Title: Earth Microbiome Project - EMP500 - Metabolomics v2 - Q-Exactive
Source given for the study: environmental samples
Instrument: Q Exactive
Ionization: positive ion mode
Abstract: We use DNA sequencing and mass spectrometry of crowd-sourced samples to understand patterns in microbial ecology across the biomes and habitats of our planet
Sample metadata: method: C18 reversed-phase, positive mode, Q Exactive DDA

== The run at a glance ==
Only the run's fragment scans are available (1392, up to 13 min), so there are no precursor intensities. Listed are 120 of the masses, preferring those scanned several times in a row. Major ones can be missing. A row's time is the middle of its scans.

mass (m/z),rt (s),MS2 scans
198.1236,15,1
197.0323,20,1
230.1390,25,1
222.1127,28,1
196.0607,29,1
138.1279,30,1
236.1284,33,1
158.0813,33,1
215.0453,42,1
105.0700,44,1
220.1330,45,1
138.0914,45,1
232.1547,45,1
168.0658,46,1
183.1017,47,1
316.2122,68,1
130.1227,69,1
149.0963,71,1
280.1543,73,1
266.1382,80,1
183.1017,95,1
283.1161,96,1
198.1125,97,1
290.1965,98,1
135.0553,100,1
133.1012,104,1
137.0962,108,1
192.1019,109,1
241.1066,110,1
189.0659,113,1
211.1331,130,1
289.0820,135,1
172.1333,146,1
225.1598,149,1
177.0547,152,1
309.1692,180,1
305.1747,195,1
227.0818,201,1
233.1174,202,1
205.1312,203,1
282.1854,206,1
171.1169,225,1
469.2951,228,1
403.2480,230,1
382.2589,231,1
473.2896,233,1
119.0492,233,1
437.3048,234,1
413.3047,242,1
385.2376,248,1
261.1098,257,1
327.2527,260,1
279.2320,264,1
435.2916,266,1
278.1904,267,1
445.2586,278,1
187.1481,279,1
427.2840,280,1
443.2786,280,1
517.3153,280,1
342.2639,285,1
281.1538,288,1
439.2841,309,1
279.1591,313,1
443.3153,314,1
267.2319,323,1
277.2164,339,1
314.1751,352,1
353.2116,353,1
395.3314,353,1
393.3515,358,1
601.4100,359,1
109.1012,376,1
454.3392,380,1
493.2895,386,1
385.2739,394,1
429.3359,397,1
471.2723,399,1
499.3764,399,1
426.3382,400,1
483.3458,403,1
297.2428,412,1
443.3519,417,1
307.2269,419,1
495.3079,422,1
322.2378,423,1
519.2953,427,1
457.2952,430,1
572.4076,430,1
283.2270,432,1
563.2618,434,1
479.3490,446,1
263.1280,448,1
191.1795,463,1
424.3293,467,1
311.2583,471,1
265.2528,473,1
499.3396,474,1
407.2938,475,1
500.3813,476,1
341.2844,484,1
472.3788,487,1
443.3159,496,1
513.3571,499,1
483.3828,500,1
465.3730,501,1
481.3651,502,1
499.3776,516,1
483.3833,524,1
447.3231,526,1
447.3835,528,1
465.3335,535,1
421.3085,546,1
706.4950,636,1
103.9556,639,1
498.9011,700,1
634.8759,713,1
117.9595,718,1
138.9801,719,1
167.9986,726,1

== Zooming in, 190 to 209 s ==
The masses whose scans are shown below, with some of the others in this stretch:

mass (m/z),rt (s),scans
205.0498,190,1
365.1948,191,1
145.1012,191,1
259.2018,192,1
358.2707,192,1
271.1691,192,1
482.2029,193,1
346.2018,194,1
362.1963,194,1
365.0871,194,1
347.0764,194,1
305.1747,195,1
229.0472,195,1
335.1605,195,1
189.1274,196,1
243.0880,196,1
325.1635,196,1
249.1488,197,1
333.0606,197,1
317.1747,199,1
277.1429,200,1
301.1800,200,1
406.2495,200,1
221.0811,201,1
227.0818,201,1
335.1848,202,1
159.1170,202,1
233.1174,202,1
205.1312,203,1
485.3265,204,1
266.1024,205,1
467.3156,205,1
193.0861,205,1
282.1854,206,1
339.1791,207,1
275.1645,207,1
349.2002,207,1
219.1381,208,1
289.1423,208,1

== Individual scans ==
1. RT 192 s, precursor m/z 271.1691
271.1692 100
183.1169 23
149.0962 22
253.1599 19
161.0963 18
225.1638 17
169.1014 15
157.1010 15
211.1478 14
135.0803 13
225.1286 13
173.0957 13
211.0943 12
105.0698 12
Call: Ion formula C18H23O2+; adduct and structure open. (p = 0.98).
Annotated peaks: 105.0698: C8H9+; 135.0803: C9H11O+; 149.0962: C10H13O+; 161.0963: C11H13O+; 169.1014: C13H13+; 173.0957: C12H13O+ loss of C6H10O; 183.1169: C14H15+ loss of C4H8O2; 211.1478: C16H19+ loss of C2H4O2; 225.1638: C17H21+ loss of CH2O2; 271.1692: precursor

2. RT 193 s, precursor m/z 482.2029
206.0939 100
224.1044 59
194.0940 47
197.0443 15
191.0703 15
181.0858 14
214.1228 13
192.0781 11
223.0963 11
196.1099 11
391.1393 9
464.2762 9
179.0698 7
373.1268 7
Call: Ranked ion formulas (unconfirmed): C23H32NO10+ 0.68. If right, neutral C23H28O10, [M+NH4]+. If C23H32NO10+: peaks explained: 391.1393 C20H23O8+, 223.0963 C12H15O4+, 214.1228 C14H16NO+, 197.0443 C9H9O5+, 191.0703 C11H11O3+, 181.0858 C10H13O3+, 179.0698 C10H11O3+.

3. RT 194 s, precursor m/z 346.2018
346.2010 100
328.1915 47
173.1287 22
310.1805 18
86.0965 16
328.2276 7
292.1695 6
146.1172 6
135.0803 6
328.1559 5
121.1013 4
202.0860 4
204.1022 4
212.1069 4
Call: Tentative composition C20H28NO4+. (p = 0.87).
Annotated peaks: 86.0965: C5H12N+; 135.0803: C9H11O+; 146.1172: C7H16NO2+; 202.0860: C12H12NO2+; 204.1022: C12H14NO2+; 212.1069: C14H14NO+; 292.1695: C20H22NO+ loss of 3 H2O; 310.1805: C20H24NO2+ loss of 2 H2O; 328.1915: C20H26NO3+ loss of H2O; 346.2010: precursor

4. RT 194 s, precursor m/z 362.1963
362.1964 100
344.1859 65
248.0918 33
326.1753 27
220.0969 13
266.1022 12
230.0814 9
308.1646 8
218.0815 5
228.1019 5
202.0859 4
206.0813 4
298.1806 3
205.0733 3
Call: C20H28NO5+; most likely C20H27NO5 as [M+H]+. No structure assigned. (p = 0.86).
Annotated peaks: 202.0859: C12H12NO2+; 206.0813: C11H12NO3+; 218.0815: C12H12NO3+; 220.0969: C12H14NO3+; 228.1019: C14H14NO2+; 230.0814: C13H12NO3+; 248.0918: C13H14NO4+; 266.1022: C13H16NO5+ loss of C7H12; 298.1806: C19H24NO2+ loss of CH2O2 + H2O; 308.1646: C20H22NO2+ loss of 3 H2O; 326.1753: C20H24NO3+ loss of 2 H2O; 344.1859: C20H26NO4+ loss of H2O; 362.1964: precursor

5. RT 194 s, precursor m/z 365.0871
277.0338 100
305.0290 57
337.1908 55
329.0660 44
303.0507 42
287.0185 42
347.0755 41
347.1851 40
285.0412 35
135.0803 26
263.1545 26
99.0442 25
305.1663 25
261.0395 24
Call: Tentative composition C17H17O9+. (p = 0.82).
Annotated peaks: 99.0442: C5H7O2+; 135.0803: C9H11O+; 261.0395: C13H9O6+; 277.0338: C13H9O7+ loss of C4H8O2; 303.0507: C15H11O7+ loss of C2H6O2; 305.0290: C14H9O8+ loss of C3H8O; 329.0660: C17H13O7+ loss of 2 H2O; 347.0755: C17H15O8+ loss of H2O

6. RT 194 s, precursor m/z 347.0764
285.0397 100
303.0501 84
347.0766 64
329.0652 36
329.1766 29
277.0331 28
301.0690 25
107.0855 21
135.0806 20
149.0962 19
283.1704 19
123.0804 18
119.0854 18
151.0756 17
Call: Ion formula C17H15O8+; adduct and structure open. (p = 0.98).
Annotated peaks: 119.0854: C9H11+; 135.0806: C9H11O+; 151.0756: C9H11O2+; 285.0397: C15H9O6+ loss of C2H6O2; 303.0501: C15H11O7+ loss of C2H4O; 329.0652: C17H13O7+ loss of H2O; 347.0766: precursor

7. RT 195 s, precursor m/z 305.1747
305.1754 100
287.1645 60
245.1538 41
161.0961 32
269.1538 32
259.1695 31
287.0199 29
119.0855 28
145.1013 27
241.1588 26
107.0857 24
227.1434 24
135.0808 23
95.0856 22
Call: Ion formula C18H25O4+; adduct and structure open. (p = 1.00).
Annotated peaks: 95.0856: C7H11+; 107.0857: C8H11+; 119.0855: C9H11+; 135.0808: C9H11O+; 161.0961: C11H13O+; 227.1434: C16H19O+ loss of C2H6O3; 241.1588: C17H21O+ loss of CH2O2 + H2O; 245.1538: C16H21O2+ loss of C2H4O2; 259.1695: C17H23O2+ loss of CH2O2; 269.1538: C18H21O2+ loss of 2 H2O; 287.1645: C18H23O3+ loss of H2O; 305.1754: precursor

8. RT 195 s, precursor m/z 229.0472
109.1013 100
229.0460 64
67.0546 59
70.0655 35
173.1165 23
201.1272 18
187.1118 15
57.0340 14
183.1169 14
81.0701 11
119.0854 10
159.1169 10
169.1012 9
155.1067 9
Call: Fragments with one fitting formula: 70.0655 C4H8N+, 67.0546 C5H7+, 57.0340 C3H5O+. Possible markers: 70.0655 (proline immonium).

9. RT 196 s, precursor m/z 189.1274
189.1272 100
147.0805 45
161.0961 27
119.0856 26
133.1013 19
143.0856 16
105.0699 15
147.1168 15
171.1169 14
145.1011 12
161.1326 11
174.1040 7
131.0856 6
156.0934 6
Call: Ion formula C13H17O+; adduct and structure open. (p = 1.00).
Annotated peaks: 105.0699: C8H9+ loss of C5H8O; 119.0856: C9H11+ loss of C4H6O; 143.0856: C11H11+ loss of C2H6O; 147.0805: C10H11O+ loss of C3H6; 156.0934: C12H12+•; 161.0961: C11H13O+ loss of C2H4; 174.1040: C12H14O+•; 189.1272: precursor

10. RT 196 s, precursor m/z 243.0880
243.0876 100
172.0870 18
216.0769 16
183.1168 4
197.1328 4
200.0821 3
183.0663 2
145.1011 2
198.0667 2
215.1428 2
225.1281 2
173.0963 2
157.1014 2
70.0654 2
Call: Tentatively lumichrome, Cc1cc2nc3[nH]c(=O)[nH]c(=O)c3nc2cc1C (C12H10N4O2, [M+H]+). (p = 0.64).
Possible structures for C12H10N4O2 [M+H]+ (probability): lumichrome, Cc1cc2nc3[nH]c(=O)[nH]c(=O)c3nc2cc1C (0.64); 8,9-dimethyl-1H-pyrimido[5,4-c]cinnoline-2,4-dione, Cc1cc2nnc3c(=O)[nH]c(=O)[nH]c3c2cc1C (0.07); other (0.29)
Annotated peaks: 172.0870: C10H10N3+ loss of C2HNO2; 183.0663: C10H7N4+ loss of C2H4O2; 198.0667: C11H8N3O+ loss of CH3NO; 200.0821: C11H10N3O+ loss of HNCO; 216.0769: C11H10N3O2+ loss of HCN; 243.0876: precursor

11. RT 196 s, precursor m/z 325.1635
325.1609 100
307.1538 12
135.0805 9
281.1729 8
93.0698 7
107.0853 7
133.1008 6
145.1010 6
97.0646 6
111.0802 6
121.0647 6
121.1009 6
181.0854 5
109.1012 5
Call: Tentative composition C15H26NaO6+. Another ion of the same compound would help confirm this. (p = 0.68).
Annotated peaks: 93.0698: C7H9+; 97.0646: C6H9O+; 107.0853: C8H11+; 109.1012: C8H13+; 111.0802: C7H11O+; 121.0647: C8H9O+; 135.0805: C9H11O+; 181.0854: C10H13O3+; 281.1729: C14H26NaO4+ loss of CO2; 325.1609: precursor

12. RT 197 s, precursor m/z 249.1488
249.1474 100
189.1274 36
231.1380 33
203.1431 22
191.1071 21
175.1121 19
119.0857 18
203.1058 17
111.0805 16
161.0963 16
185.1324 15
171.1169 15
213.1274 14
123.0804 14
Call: Ion formula C15H21O3+; adduct and structure open. (p = 1.00). Class: Prenol lipids.
Annotated peaks: 111.0805: C7H11O+; 119.0857: C9H11+; 123.0804: C8H11O+; 161.0963: C11H13O+ loss of C4H8O2; 175.1121: C12H15O+ loss of C3H6O2; 185.1324: C14H17+ loss of CH2O2 + H2O; 189.1274: C13H17O+ loss of C2H4O2; 191.1071: C12H15O2+ loss of C3H6O; 203.1058: C13H15O2+ loss of C2H6O; 203.1431: C14H19O+ loss of CH2O2; 213.1274: C15H17O+ loss of 2 H2O; 231.1380: C15H19O2+ loss of H2O; 249.1474: precursor

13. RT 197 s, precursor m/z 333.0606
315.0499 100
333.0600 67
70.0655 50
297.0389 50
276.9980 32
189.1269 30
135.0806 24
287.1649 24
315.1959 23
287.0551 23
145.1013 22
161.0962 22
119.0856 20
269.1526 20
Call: Precursor loses H2O to 315.0499, 2 H2O to 297.0389, CH2O2 to 287.0551, C4H8 to 276.9980. Fragments with one fitting formula: 119.0856 C9H11+, 70.0655 C4H8N+. Possible markers: 70.0655 (proline immonium).

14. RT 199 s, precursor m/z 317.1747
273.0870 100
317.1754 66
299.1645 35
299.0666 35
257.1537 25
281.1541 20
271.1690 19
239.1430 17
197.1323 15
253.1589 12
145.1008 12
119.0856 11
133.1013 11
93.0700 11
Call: Ion formula C19H25O4+; adduct and structure open. (p = 0.98).
Possible structures (probability): CC12CCC3C(CC(=O)C45OC4C(=O)CCC35C)C1CCC2=O as [M+H]+ (0.16); CC12CCC3C(CC(=O)C4=CC(=O)CCC43C)C1CC(=O)OC2 as [M+H]+ (0.04); CC12CCC3C(CC(=O)C4(O)CC(=O)CCC34C)C1CC(=O)OC2 as [M+H-H2O]+ (0.04); other (0.76)
Annotated peaks: 93.0700: C7H9+; 119.0856: C9H11+; 197.1323: C15H17+; 239.1430: C17H19O+ loss of C2H6O3; 253.1589: C18H21O+ loss of CH2O2 + H2O; 257.1537: C17H21O2+ loss of C2H4O2; 271.1690: C18H23O2+ loss of CH2O2; 281.1541: C19H21O2+ loss of 2 H2O; 299.1645: C19H23O3+ loss of H2O; 317.1754: precursor

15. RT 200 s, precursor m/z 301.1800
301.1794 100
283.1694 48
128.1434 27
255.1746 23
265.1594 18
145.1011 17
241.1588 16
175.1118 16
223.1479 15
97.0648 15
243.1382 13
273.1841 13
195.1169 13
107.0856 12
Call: Ion formula C19H25O3+; adduct and structure open. (p = 1.00).
Possible structures (probability): CC12CCC3C(C=CC4=CC(=O)CCC43C)C1CC(=O)OC2 as [M+H]+ (0.05); CC12CCC3C(CC(O)C4=CC(=O)CCC43C)C1CCC(=O)O2 as [M+H-H2O]+ (0.05); CC12CCC(=O)C=C1C=CC1C2CCC2(C)C(O)C3OC3C12 as [M+H]+ (0.03); other (0.87)
Annotated peaks: 97.0648: C6H9O+; 107.0856: C8H11+; 175.1118: C12H15O+; 195.1169: C15H15+; 223.1479: C17H19+ loss of C2H6O3; 241.1588: C17H21O+ loss of C2H4O2; 243.1382: C16H19O2+ loss of C3H6O; 255.1746: C18H23O+ loss of CH2O2; 265.1594: C19H21O+ loss of 2 H2O; 273.1841: C18H25O2+ loss of CO; 283.1694: C19H23O2+ loss of H2O; 301.1794: precursor

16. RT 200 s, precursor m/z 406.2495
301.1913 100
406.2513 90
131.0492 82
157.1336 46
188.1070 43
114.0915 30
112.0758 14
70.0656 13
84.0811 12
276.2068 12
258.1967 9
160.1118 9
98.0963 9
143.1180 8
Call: [M+H]+ of C25H31N3O2; a weak lead is O=C1CC(c2ccccc2)NCCCN(C(=O)C=Cc2ccccc2)CCCCN1 or something close to it. (p = 0.51).
Possible structures for C25H31N3O2 [M+H]+ (probability): O=C1CC(c2ccccc2)NCCCN(C(=O)C=Cc2ccccc2)CCCCN1 (0.40); Celacinnine, O=C(C=Cc1ccccc1)N1CCCCNC(c2ccccc2)CC(O)=NCCC1 (0.17); other (0.43)
Annotated peaks: 70.0656: C4H8N+; 84.0811: C5H10N+; 98.0963: C6H12N+; 112.0758: C6H10NO+; 114.0915: C6H12NO+; 131.0492: C9H7O+; 143.1180: C7H15N2O+; 157.1336: C8H17N2O+; 160.1118: C11H14N+; 188.1070: C12H14NO+; 258.1967: C16H24N3+; 276.2068: C16H26N3O+; 301.1913: C18H25N2O2+; 406.2513: precursor

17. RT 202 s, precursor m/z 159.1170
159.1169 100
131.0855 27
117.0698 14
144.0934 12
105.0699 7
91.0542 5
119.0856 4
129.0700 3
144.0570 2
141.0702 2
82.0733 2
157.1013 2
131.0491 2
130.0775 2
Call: Ion formula C12H15+; adduct and structure open. (p = 1.00).
Annotated peaks: 91.0542: C7H7+ loss of C5H8; 105.0699: C8H9+ loss of C4H6; 117.0698: C9H9+ loss of C3H6; 119.0856: C9H11+ loss of C3H4; 129.0700: C10H9+ loss of C2H6; 144.0934: C11H12+•

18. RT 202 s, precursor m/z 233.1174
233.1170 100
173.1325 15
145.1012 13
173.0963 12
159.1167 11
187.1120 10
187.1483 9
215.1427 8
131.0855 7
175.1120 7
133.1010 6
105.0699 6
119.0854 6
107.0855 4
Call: Ion formula C14H17O3+; adduct and structure open. (p = 1.00).
Annotated peaks: 105.0699: C8H9+; 107.0855: C8H11+; 119.0854: C9H11+; 173.0963: C12H13O+ loss of C2H4O2; 175.1120: C12H15O+ loss of C2H2O2; 187.1120: C13H15O+ loss of CH2O2; 233.1170: precursor

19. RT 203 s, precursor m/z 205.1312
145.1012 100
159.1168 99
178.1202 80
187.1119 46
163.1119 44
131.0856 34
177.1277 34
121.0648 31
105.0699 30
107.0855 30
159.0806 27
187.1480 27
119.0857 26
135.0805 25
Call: Precursor loses HCN to 178.1202. Fragments with one fitting formula: 107.0855 C8H11+.

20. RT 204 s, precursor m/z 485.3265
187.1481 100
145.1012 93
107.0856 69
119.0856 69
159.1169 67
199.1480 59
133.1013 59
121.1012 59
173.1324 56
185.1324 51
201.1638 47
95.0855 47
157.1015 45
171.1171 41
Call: Ion formula C30H45O5+; adduct and structure open. (p = 1.00).
Annotated peaks: 95.0855: C7H11+; 107.0856: C8H11+; 119.0856: C9H11+; 185.1324: C14H17+; 199.1480: C15H19+; 201.1638: C15H21+

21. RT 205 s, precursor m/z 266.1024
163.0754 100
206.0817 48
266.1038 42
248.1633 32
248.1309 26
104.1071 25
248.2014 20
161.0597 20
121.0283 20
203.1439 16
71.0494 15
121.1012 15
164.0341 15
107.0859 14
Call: Tentative composition C13H16NO5+. (p = 0.59).
Annotated peaks: 71.0494: C4H7O+; 107.0859: C8H11+; 121.0283: C7H5O2+; 161.0597: C10H9O2+; 163.0754: C10H11O2+; 164.0341: C8H6NO3+; 206.0817: C11H12NO3+ loss of C2H4O2; 266.1038: precursor

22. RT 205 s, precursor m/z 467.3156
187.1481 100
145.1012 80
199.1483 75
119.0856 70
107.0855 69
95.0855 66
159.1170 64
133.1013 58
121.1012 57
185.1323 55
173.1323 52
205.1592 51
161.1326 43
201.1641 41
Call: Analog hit: enoxolone | CC1(C(=O)O)CCC2(C)CCC3(C)C(=CC(=O)C4C5(C)CCC(O)C(C)(C)C5CCC43C)C2C1 | [M+H-H2O]+ | delta +13.9793 | +O -H2. That gives C30H43O4+. Reads as CH2 oxidized to a carbonyl. Treat the relationship as a lead only.
Annotated peaks: 95.0855: C7H11+; 107.0855: C8H11+; 119.0856: C9H11+; 185.1323: C14H17+; 199.1483: C15H19+; 201.1641: C15H21+

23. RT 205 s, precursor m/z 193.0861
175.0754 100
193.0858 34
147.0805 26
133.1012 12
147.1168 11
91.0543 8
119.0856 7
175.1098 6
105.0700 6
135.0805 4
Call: C11H13O3+; most likely C11H12O3 as [M+H]+. No structure assigned. (p = 0.82).
Annotated peaks: 91.0543: C7H7+; 105.0700: C8H9+ loss of C3H4O3; 119.0856: C9H11+ loss of C2H2O3; 135.0805: C9H11O+ loss of C2H2O2; 147.0805: C10H11O+ loss of CH2O2; 175.0754: C11H11O2+ loss of H2O; 193.0858: precursor

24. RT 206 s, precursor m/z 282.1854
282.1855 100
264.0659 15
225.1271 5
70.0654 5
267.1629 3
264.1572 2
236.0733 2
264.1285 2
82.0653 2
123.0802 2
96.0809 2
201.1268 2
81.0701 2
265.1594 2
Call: C19H24NO+; most likely C19H23NO as [M+H]+. No structure assigned. (p = 0.74).
Annotated peaks: 70.0654: C4H8N+; 81.0701: C6H9+; 82.0653: C5H8N+; 96.0809: C6H10N+; 123.0802: C8H11O+; 201.1268: C14H17O+ loss of C5H7N; 225.1271: C16H17O+ loss of C3H7N; 265.1594: C19H21O+ loss of NH3; 267.1629: C18H21NO+•; 282.1855: precursor

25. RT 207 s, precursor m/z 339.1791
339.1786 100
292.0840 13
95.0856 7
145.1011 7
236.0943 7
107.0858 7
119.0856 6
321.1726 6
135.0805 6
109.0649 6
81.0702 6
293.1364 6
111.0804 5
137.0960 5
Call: Tentative composition C18H27O6+. Another ion of the same compound would help confirm this. (p = 0.75).
Annotated peaks: 81.0702: C6H9+; 95.0856: C7H11+; 107.0858: C8H11+; 109.0649: C7H9O+; 111.0804: C7H11O+; 119.0856: C9H11+; 135.0805: C9H11O+; 137.0960: C9H13O+; 339.1786: precursor

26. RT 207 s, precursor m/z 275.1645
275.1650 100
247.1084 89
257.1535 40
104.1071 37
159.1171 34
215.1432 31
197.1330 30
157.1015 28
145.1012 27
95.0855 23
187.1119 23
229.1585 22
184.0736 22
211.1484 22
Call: Ion formula C17H23O3+; adduct and structure open. (p = 0.98).
Annotated peaks: 95.0855: C7H11+; 187.1119: C13H15O+ loss of C4H8O2; 197.1330: C15H17+ loss of C2H6O3; 211.1484: C16H19+ loss of CH2O2 + H2O; 215.1432: C15H19O+ loss of C2H4O2; 229.1585: C16H21O+ loss of CH2O2; 257.1535: C17H21O2+ loss of H2O; 275.1650: precursor

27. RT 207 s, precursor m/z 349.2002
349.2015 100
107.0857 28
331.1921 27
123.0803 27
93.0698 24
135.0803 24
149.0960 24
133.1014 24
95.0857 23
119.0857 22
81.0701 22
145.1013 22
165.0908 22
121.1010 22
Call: Tentative composition C20H29O5+. (p = 0.64).
Annotated peaks: 81.0701: C6H9+; 93.0698: C7H9+; 95.0857: C7H11+; 107.0857: C8H11+; 119.0857: C9H11+; 123.0803: C8H11O+; 135.0803: C9H11O+; 149.0960: C10H13O+; 165.0908: C10H13O2+; 349.2015: precursor

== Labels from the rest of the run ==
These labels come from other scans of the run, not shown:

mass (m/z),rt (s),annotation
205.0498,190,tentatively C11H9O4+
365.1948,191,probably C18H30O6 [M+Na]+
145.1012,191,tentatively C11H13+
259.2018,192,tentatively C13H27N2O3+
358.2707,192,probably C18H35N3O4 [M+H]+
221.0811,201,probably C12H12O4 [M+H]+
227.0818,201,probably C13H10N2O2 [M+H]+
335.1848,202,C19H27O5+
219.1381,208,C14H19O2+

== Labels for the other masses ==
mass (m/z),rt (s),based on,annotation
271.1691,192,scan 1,C18H23O2+
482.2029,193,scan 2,no label
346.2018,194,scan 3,tentatively C20H28NO4+
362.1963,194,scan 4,probably C20H27NO5 [M+H]+
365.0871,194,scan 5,tentatively C17H17O9+
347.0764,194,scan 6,C17H15O8+
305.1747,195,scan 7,C18H25O4+
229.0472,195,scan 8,no label
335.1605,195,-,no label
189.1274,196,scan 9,C13H17O+
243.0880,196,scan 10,"tentatively lumichrome, C12H10N4O2 [M+H]+"
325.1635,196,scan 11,tentatively C15H26NaO6+
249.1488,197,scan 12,C15H21O3+
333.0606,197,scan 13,no label
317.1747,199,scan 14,C19H25O4+
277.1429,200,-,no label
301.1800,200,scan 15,C19H25O3+
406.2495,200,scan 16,"tentatively O=C1CC(c2ccccc2)NCCCN(C(=O)C=Cc2ccccc2)CCCCN1 or an isomer, C25H31N3O2 [M+H]+"
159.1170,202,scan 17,C12H15+
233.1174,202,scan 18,C14H17O3+
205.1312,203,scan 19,no label
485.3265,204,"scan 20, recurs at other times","C30H45O5+ (perhaps background, or a peak's tail)"
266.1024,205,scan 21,tentatively C13H16NO5+
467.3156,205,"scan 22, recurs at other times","C30H43O4+ (perhaps background, or a peak's tail)"
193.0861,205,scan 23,probably C11H12O3 [M+H]+
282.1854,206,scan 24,probably C19H23NO [M+H]+
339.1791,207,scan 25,tentatively C18H27O6+
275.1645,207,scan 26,C17H23O3+
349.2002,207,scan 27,tentatively C20H29O5+
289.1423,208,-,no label